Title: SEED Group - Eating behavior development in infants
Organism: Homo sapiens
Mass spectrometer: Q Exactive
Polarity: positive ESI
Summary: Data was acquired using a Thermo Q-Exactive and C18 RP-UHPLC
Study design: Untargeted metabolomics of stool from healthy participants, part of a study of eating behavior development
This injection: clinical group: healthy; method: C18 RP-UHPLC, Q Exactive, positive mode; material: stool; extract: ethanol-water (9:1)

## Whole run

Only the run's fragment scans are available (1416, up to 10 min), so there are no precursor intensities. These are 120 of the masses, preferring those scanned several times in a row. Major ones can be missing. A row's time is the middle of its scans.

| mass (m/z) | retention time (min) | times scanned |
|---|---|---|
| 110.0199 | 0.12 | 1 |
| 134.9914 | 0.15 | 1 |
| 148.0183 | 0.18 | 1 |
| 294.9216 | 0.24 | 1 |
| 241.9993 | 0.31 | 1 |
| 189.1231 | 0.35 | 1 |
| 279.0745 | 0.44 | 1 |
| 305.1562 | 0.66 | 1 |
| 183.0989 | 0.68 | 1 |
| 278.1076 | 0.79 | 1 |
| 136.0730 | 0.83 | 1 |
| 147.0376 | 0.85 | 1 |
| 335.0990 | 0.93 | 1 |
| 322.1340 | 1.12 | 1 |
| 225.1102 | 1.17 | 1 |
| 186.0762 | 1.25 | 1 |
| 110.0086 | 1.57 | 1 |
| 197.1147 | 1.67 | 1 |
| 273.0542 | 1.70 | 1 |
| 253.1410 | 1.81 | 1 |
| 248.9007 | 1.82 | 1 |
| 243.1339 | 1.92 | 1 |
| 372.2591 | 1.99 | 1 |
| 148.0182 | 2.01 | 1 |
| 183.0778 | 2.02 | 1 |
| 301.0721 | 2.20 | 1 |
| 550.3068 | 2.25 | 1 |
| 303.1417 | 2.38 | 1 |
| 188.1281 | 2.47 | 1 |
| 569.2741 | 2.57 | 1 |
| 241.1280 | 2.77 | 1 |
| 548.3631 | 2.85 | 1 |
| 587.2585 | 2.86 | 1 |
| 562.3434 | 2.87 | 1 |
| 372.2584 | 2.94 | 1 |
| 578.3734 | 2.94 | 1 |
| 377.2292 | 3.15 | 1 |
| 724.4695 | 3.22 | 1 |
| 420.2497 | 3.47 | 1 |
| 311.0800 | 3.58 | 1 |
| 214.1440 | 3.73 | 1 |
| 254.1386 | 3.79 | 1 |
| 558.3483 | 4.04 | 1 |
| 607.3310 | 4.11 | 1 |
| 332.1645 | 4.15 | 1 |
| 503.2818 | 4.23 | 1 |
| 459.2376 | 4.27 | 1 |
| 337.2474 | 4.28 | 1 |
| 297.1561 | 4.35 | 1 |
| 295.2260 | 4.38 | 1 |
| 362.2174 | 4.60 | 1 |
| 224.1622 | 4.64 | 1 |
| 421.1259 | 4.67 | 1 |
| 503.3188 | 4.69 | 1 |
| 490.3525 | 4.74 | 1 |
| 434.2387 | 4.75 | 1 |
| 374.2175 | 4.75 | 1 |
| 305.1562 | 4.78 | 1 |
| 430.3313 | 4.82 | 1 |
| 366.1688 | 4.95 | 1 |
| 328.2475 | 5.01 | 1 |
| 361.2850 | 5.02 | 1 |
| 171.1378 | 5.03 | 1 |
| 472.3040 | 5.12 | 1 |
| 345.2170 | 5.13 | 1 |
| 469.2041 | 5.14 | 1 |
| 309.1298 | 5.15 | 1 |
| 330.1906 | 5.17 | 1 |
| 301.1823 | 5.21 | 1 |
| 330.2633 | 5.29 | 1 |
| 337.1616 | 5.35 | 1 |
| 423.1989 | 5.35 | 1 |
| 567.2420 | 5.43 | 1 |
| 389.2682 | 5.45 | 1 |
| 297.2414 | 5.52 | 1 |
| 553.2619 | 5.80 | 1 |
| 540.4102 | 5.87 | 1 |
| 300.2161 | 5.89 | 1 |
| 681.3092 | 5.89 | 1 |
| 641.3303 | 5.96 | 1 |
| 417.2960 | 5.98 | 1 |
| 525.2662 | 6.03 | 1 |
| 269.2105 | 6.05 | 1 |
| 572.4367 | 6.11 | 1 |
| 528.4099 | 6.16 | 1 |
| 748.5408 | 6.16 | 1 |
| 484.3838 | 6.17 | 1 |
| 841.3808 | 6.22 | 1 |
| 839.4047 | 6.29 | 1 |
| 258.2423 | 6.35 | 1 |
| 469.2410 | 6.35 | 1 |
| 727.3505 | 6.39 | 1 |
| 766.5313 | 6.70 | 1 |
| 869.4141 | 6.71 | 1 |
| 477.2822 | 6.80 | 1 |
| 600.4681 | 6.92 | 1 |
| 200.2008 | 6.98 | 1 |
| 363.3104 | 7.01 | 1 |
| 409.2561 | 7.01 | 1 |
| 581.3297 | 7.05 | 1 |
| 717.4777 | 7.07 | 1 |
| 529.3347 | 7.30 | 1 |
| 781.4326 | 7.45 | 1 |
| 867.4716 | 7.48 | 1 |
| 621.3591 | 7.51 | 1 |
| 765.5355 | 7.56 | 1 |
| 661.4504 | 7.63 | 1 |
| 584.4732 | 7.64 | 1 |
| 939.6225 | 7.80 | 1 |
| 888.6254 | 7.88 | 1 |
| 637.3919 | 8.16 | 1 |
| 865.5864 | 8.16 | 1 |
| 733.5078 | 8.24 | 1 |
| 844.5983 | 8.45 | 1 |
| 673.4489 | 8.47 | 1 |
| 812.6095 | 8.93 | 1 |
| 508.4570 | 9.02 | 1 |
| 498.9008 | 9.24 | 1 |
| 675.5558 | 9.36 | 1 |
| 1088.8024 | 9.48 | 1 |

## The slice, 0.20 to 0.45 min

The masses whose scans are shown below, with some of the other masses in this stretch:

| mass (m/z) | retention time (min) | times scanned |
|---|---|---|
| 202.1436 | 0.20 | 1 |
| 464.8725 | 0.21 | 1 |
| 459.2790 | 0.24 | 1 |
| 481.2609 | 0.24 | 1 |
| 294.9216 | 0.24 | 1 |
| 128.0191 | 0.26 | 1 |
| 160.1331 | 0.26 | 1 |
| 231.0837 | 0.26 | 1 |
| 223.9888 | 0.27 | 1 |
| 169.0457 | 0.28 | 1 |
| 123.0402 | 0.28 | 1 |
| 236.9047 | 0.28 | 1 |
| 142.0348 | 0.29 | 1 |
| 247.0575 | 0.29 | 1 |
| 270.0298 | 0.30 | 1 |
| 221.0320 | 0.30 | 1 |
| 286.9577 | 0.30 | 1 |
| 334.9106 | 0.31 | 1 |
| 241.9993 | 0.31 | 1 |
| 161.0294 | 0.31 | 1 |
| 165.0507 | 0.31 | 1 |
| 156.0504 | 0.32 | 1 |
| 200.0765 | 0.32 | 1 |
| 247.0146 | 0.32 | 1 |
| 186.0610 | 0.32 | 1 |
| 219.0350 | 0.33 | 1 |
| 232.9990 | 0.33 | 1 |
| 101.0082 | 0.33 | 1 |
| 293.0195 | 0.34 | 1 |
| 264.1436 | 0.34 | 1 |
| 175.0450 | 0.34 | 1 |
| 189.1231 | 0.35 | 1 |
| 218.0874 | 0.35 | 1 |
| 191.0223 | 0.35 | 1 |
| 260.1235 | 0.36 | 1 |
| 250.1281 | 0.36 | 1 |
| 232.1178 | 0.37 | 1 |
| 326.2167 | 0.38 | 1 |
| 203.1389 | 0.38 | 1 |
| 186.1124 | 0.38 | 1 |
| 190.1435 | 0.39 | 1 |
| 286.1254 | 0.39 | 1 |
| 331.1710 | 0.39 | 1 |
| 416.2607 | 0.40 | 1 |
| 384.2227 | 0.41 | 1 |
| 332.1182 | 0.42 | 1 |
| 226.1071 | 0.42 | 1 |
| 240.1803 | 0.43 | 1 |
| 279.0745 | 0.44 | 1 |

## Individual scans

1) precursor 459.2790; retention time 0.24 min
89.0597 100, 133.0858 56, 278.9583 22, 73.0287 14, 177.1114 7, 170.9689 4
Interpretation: [M+H]+ of C20H42O11, probably decaethylene glycol, OCCOCCOCCOCCOCCOCCOCCOCCOCCOCCO. Estimated probability 0.90.
Structure candidates for C20H42O11 [M+H]+, most likely first:
  decaethylene glycol, OCCOCCOCCOCCOCCOCCOCCOCCOCCOCCO (0.90)
  not listed (0.10)
Peaks:
  177.1114: C8H17O4+ from *CCOCCOCCOCCO
  89.0597: C4H9O2+ from *CCOCCO
  73.0287: C3H5O2+

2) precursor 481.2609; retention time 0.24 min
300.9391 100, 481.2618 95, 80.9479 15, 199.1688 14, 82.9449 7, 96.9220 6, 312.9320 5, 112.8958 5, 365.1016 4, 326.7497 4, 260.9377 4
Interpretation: Appears at about the same time as scan 1, and the two masses fit one molecule, C20H42O11, as [M+H]+ there and [M+Na]+ here. So this ion is probably C20H42NaO11+.

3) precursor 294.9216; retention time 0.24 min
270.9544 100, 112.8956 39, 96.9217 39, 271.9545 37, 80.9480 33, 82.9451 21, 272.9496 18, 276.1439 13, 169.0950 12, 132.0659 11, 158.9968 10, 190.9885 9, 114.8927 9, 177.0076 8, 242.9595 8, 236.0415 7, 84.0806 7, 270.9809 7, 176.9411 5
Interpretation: Likely inorganic or metal-containing ion. A better scan would help confirm this. Estimated probability 0.78.

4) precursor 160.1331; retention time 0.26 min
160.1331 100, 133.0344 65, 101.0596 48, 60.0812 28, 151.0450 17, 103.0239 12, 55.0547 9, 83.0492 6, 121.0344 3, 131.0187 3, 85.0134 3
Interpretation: The ion is C8H18NO2+. A better scan would help confirm this.

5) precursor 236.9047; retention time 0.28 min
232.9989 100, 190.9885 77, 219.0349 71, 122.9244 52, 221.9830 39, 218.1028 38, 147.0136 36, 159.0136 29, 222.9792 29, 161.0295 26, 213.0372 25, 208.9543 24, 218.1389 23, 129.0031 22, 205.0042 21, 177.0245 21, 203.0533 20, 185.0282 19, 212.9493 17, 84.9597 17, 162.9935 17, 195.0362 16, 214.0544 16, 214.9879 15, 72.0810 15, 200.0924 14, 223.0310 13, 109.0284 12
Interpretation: Unknown.

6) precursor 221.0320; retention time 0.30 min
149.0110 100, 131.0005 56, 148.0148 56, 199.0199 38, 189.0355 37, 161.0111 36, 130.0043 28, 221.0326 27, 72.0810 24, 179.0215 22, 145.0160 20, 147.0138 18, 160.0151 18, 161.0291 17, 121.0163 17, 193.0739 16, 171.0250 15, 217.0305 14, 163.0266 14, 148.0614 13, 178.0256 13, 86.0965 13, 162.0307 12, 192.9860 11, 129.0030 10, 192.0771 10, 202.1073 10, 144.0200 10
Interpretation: Ion formula probably C6H10N2O5P+. Estimated probability 0.60.
Peaks:
  221.0326: precursor
  179.0215: C4H8N2O4P+
  178.0256: C5H9NO4P+
  163.0266: C4H8N2O3P+
  162.0307: C5H9NO3P+
  161.0111: C4H6N2O3P+
  160.0151: C5H7NO3P+
  149.0110: C3H6N2O3P+
  148.0148: C4H7NO3P+
  72.0810: C4H10N+

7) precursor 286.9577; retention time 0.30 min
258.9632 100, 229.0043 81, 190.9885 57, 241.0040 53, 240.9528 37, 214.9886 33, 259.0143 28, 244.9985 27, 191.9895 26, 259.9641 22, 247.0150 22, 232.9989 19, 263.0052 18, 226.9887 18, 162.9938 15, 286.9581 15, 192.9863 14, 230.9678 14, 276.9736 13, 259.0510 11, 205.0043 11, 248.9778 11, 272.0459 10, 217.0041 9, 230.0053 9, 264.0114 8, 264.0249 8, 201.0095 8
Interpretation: Precursor loses CO to 258.9632, CH2O2 to 240.9528.

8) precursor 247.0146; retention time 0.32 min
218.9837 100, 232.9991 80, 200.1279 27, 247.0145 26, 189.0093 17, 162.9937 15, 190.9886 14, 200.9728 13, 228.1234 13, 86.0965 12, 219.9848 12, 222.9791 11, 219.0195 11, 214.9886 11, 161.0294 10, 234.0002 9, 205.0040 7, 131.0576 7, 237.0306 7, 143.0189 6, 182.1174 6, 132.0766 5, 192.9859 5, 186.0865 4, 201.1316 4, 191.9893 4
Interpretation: Precursor loses CO to 219.0195, C2H4 to 218.9837, CH4O to 214.9886, C2H6O to 200.9728.

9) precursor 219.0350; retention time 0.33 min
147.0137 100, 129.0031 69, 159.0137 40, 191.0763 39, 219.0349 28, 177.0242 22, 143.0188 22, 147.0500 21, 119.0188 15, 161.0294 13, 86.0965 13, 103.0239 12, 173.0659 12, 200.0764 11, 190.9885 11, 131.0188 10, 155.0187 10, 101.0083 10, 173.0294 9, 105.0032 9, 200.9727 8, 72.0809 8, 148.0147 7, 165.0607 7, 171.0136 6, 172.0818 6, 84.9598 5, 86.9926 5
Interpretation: Precursor loses C2H2O to 177.0242, C2H4O2 to 159.0137.

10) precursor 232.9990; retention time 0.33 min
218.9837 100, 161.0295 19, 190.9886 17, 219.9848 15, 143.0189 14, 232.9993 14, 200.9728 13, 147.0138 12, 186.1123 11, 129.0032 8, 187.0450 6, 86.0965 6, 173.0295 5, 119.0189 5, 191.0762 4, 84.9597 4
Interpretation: Precursor loses CH4O to 200.9728, C2H2O to 190.9886.

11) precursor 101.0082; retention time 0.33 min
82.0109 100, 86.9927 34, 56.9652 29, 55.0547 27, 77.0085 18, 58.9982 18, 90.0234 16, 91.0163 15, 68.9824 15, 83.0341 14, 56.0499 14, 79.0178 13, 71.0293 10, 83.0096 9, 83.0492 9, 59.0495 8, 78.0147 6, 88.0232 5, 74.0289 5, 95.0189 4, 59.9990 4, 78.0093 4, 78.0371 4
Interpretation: Precursor loses CH4O to 68.9824, C2H2O to 58.9982.

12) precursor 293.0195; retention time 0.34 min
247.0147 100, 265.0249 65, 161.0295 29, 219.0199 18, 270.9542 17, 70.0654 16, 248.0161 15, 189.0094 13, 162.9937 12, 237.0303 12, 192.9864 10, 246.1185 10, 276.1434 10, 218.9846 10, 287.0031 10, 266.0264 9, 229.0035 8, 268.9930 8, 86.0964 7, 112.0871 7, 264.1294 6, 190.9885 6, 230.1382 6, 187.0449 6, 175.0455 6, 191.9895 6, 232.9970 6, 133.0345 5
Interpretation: Candidate ion formulas, none certain: C10H8F3N2O3S+ 0.61. Top candidate: [M+H]+ of C10H7F3N2O3S. Assuming C10H8F3N2O3S+: fragment formulas: 265.0249 C9H8F3N2O2S+, 247.0147 C9H6F3N2OS+, 237.0303 C8H8F3N2OS+, 229.0035 C9H4F3N2S+, 219.0199 C8H6F3N2S+, 190.9885 C6H2F3N2S+, 70.0654 C4H8N+. Precursor loses CO to 265.0249, CH2O2 to 247.0147, C2H2O3 to 219.0199.

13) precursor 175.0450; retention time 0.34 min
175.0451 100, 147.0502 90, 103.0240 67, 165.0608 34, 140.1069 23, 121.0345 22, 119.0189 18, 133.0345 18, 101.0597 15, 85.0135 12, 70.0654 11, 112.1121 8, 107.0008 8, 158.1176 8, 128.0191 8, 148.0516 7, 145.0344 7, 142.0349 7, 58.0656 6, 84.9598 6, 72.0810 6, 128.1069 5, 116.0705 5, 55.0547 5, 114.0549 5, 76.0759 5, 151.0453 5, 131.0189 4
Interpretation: Precursor loses CO to 147.0502, C2H2O to 133.0345.

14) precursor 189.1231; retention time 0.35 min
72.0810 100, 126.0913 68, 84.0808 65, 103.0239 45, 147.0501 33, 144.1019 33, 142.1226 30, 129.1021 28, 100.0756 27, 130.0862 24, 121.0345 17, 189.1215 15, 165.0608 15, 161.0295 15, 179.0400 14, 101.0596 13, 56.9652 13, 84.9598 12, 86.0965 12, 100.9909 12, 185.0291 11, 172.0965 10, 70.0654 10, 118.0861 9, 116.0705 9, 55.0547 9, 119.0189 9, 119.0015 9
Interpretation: C8H17N2O3+; most likely C8H16N2O3 as [M+H]+. No structure assigned. Estimated probability 0.91.
Structure candidates for C8H16N2O3 [M+H]+, most likely first:
  N-alpha-acetyllysine, CC(=O)NC(CCCCN)C(=O)O (0.12)
  not listed (0.88)
Peaks:
  189.1215: precursor
  172.0965: C8H14NO3+
  144.1019: C7H14NO2+
  130.0862: C6H12NO2+
  129.1021: C6H13N2O+
  126.0913: C7H12NO+
  118.0861: C5H12NO2+
  116.0705: C5H10NO2+
  101.0596: C5H9O2+
  100.0756: C5H10NO+
  86.0965: C5H12N+
  84.0808: C5H10N+
  72.0810: C4H10N+
  70.0654: C4H8N+
  55.0547: C4H7+

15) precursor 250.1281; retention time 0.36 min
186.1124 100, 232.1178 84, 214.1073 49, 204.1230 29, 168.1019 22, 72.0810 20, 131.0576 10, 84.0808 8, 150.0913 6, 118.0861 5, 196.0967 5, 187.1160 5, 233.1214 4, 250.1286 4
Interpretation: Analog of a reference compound (CC(C)CC(NC(C=O)C(O)C(O)C(O)CO)C(=O)O); mass difference -44.0262, -C2H4O. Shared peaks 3, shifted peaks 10. Formula C10H19NO6, [M+H]+. The formula is firmer than the structure.
Peaks:
  250.1286: precursor
  232.1178: C10H18NO5+
  214.1073: C10H16NO4+
  204.1230: C9H18NO4+
  196.0967: C10H14NO3+
  186.1124: C9H16NO3+
  168.1019: C9H14NO2+
  150.0913: C9H12NO+
  84.0808: C5H10N+

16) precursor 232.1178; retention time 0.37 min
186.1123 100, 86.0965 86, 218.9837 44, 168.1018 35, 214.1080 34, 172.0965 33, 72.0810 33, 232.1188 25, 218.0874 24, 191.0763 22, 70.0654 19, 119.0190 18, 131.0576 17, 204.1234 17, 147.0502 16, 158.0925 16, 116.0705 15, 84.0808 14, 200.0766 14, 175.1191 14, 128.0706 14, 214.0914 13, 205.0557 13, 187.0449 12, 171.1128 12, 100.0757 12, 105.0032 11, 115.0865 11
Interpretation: The ion is C10H18NO5+. Estimated probability 0.95.
Peaks:
  232.1188: precursor
  214.1080: C10H16NO4+
  204.1234: C9H18NO4+
  186.1123: C9H16NO3+
  172.0965: C8H14NO3+
  168.1018: C9H14NO2+
  128.0706: C6H10NO2+
  116.0705: C5H10NO2+
  100.0757: C5H10NO+
  86.0965: C5H12N+
  84.0808: C5H10N+
  72.0810: C4H10N+
  70.0654: C4H8N+

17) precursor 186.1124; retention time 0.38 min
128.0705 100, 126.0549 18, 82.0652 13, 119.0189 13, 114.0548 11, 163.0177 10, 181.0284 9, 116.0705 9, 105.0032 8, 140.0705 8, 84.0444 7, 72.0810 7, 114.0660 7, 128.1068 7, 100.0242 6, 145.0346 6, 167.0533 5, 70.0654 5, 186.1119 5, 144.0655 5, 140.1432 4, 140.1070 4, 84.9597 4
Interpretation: C9H16NO3+; most likely C9H15NO3 as [M+H]+. No structure assigned. Estimated probability 0.82.
Peaks:
  186.1119: precursor
  144.0655: C6H10NO3+
  140.1070: C8H14NO+
  140.0705: C7H10NO2+
  128.1068: C7H14NO+
  128.0705: C6H10NO2+
  126.0549: C6H8NO2+
  116.0705: C5H10NO2+
  114.0548: C5H8NO2+
  84.0444: C4H6NO+
  82.0652: C5H8N+
  72.0810: C4H10N+
  70.0654: C4H8N+

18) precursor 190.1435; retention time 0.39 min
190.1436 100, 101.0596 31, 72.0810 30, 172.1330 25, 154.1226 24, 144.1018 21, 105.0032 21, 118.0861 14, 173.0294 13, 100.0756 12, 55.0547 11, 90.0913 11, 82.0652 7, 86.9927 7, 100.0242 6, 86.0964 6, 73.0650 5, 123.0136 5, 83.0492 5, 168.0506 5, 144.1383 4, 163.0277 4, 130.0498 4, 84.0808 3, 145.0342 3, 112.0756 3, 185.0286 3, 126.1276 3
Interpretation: C9H20NO3+; most likely C9H19NO3 as [M+H]+. No structure assigned. Estimated probability 0.95.
Structure candidates for C9H19NO3 [M+H]+, most likely first:
  CC(O)C(C)NCCCCC(=O)O (in silico) (0.08)
  5-(4-hydroxybutylamino)pentanoic acid, O=C(O)CCCCNCCCCO (0.07)
  not listed (0.85)
Peaks:
  190.1436: precursor
  172.1330: C9H18NO2+
  154.1226: C9H16NO+
  144.1383: C8H18NO+
  144.1018: C7H14NO2+
  126.1276: C8H16N+
  118.0861: C5H12NO2+
  112.0756: C6H10NO+
  101.0596: C5H9O2+
  100.0756: C5H10NO+
  90.0913: C4H12NO+
  86.0964: C5H12N+
  84.0808: C5H10N+
  83.0492: C5H7O+
  82.0652: C5H8N+
  73.0650: C4H9O+
  72.0810: C4H10N+
  55.0547: C4H7+

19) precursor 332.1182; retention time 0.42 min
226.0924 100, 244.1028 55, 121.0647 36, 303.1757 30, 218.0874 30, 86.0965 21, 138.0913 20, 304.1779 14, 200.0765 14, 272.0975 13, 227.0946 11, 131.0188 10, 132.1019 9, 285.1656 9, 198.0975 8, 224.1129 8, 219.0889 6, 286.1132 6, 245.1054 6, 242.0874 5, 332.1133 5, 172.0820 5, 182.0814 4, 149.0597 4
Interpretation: Candidate ion formulas, none certain: C10H22NO11+ 0.52. Assuming C10H22NO11+: assigned product ions: 286.1132 C9H20NO9+, 272.0975 C8H18NO9+, 244.1028 C7H18NO8+, 242.0874 C7H16NO8+, 226.0924 C7H16NO7+, 224.1129 C8H18NO6+, 200.0765 C5H14NO7+, 198.0975 C6H16NO6+, 182.0814 C9H12NO3+, 149.0597 C9H9O2+, 138.0913 C8H12NO+, 132.1019 C6H14NO2+, 121.0647 C8H9O+, 86.0965 C5H12N+. Precursor loses C2H4O2 to 272.0975, C5H8O4 to 200.0765.

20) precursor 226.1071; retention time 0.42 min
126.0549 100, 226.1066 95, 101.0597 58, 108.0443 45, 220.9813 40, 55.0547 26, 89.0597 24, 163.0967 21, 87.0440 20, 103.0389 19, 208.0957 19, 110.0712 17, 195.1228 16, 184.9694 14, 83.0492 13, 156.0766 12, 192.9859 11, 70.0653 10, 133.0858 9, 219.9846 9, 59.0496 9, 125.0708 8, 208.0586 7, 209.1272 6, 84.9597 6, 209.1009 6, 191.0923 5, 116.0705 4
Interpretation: C11H16NO4+; most likely C11H15NO4 as [M+H]+. No structure assigned. Estimated probability 0.78.
Peaks:
  226.1066: precursor
  126.0549: C6H8NO2+
  116.0705: C5H10NO2+
  108.0443: C6H6NO+
  103.0389: C4H7O3+
  101.0597: C5H9O2+
  89.0597: C4H9O2+
  87.0440: C4H7O2+
  83.0492: C5H7O+
  70.0653: C4H8N+
  59.0496: C3H7O+
  55.0547: C4H7+

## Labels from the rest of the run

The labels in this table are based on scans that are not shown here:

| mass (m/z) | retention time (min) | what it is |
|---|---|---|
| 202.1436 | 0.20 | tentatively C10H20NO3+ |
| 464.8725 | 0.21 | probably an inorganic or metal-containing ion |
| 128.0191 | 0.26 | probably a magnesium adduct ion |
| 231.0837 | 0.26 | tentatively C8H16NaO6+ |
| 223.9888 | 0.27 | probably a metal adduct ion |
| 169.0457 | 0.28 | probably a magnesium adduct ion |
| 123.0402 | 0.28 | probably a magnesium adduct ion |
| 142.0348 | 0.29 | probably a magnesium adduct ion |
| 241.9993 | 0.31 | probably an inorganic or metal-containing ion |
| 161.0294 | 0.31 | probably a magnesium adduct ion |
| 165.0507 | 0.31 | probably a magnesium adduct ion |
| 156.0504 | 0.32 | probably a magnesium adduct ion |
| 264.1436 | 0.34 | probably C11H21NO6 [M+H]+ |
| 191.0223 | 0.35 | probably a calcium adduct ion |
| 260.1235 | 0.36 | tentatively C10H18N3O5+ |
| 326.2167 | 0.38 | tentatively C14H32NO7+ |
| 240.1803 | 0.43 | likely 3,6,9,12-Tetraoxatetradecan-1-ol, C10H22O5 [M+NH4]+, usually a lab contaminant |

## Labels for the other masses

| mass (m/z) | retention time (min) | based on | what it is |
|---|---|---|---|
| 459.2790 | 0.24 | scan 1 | likely decaethylene glycol, C20H42O11 [M+H]+, usually a lab contaminant |
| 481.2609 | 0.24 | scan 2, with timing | probably [M+Na]+ of the molecule that gives 459.2790 (likely decaethylene glycol), usually a lab contaminant |
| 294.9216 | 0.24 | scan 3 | probably an inorganic or metal-containing ion |
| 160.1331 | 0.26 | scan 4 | probably C8H18NO2+ |
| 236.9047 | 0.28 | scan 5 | unknown |
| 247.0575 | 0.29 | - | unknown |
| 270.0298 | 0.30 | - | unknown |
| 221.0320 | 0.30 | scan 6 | tentatively C6H10N2O5P+ |
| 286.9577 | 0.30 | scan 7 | unknown |
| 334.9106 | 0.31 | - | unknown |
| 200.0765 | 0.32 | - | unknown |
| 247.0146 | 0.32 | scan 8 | unknown |
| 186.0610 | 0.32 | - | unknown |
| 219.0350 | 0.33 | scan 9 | unknown |
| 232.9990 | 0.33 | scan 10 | unknown |
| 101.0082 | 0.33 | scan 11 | unknown |
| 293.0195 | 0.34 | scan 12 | unknown |
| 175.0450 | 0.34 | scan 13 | unknown |
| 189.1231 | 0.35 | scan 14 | probably C8H16N2O3 [M+H]+ |
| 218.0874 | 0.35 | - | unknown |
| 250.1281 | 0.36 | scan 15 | probably C10H19NO6 [M+H]+ |
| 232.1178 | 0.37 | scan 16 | C10H18NO5+ |
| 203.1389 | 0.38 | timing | probably [M+NH4]+ of the molecule that gives 186.1124 (C9H15NO3) |
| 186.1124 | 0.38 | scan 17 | probably C9H15NO3 [M+H]+ |
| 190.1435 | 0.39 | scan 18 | probably C9H19NO3 [M+H]+ |
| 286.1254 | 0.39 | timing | probably [M+Na]+ of the molecule that gives 264.1436 (C11H21NO6) |
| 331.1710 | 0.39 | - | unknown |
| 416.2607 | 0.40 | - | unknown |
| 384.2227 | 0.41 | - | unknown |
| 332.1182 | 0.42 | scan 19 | unknown |
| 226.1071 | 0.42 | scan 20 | probably C11H15NO4 [M+H]+ |
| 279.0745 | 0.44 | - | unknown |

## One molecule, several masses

- At 0.24 min, 2 masses probably come from one molecule, likely decaethylene glycol (C20H42O11), usually a lab contaminant: 459.2790 [M+H]+ and 481.2609 [M+Na]+.
- At 0.34 min, 2 masses probably come from one molecule, C11H21NO6: 264.1436 [M+H]+ and 286.1254 [M+Na]+.
- At 0.38 min, 2 masses probably come from one molecule, C9H15NO3: 186.1124 [M+H]+ and 203.1389 [M+NH4]+.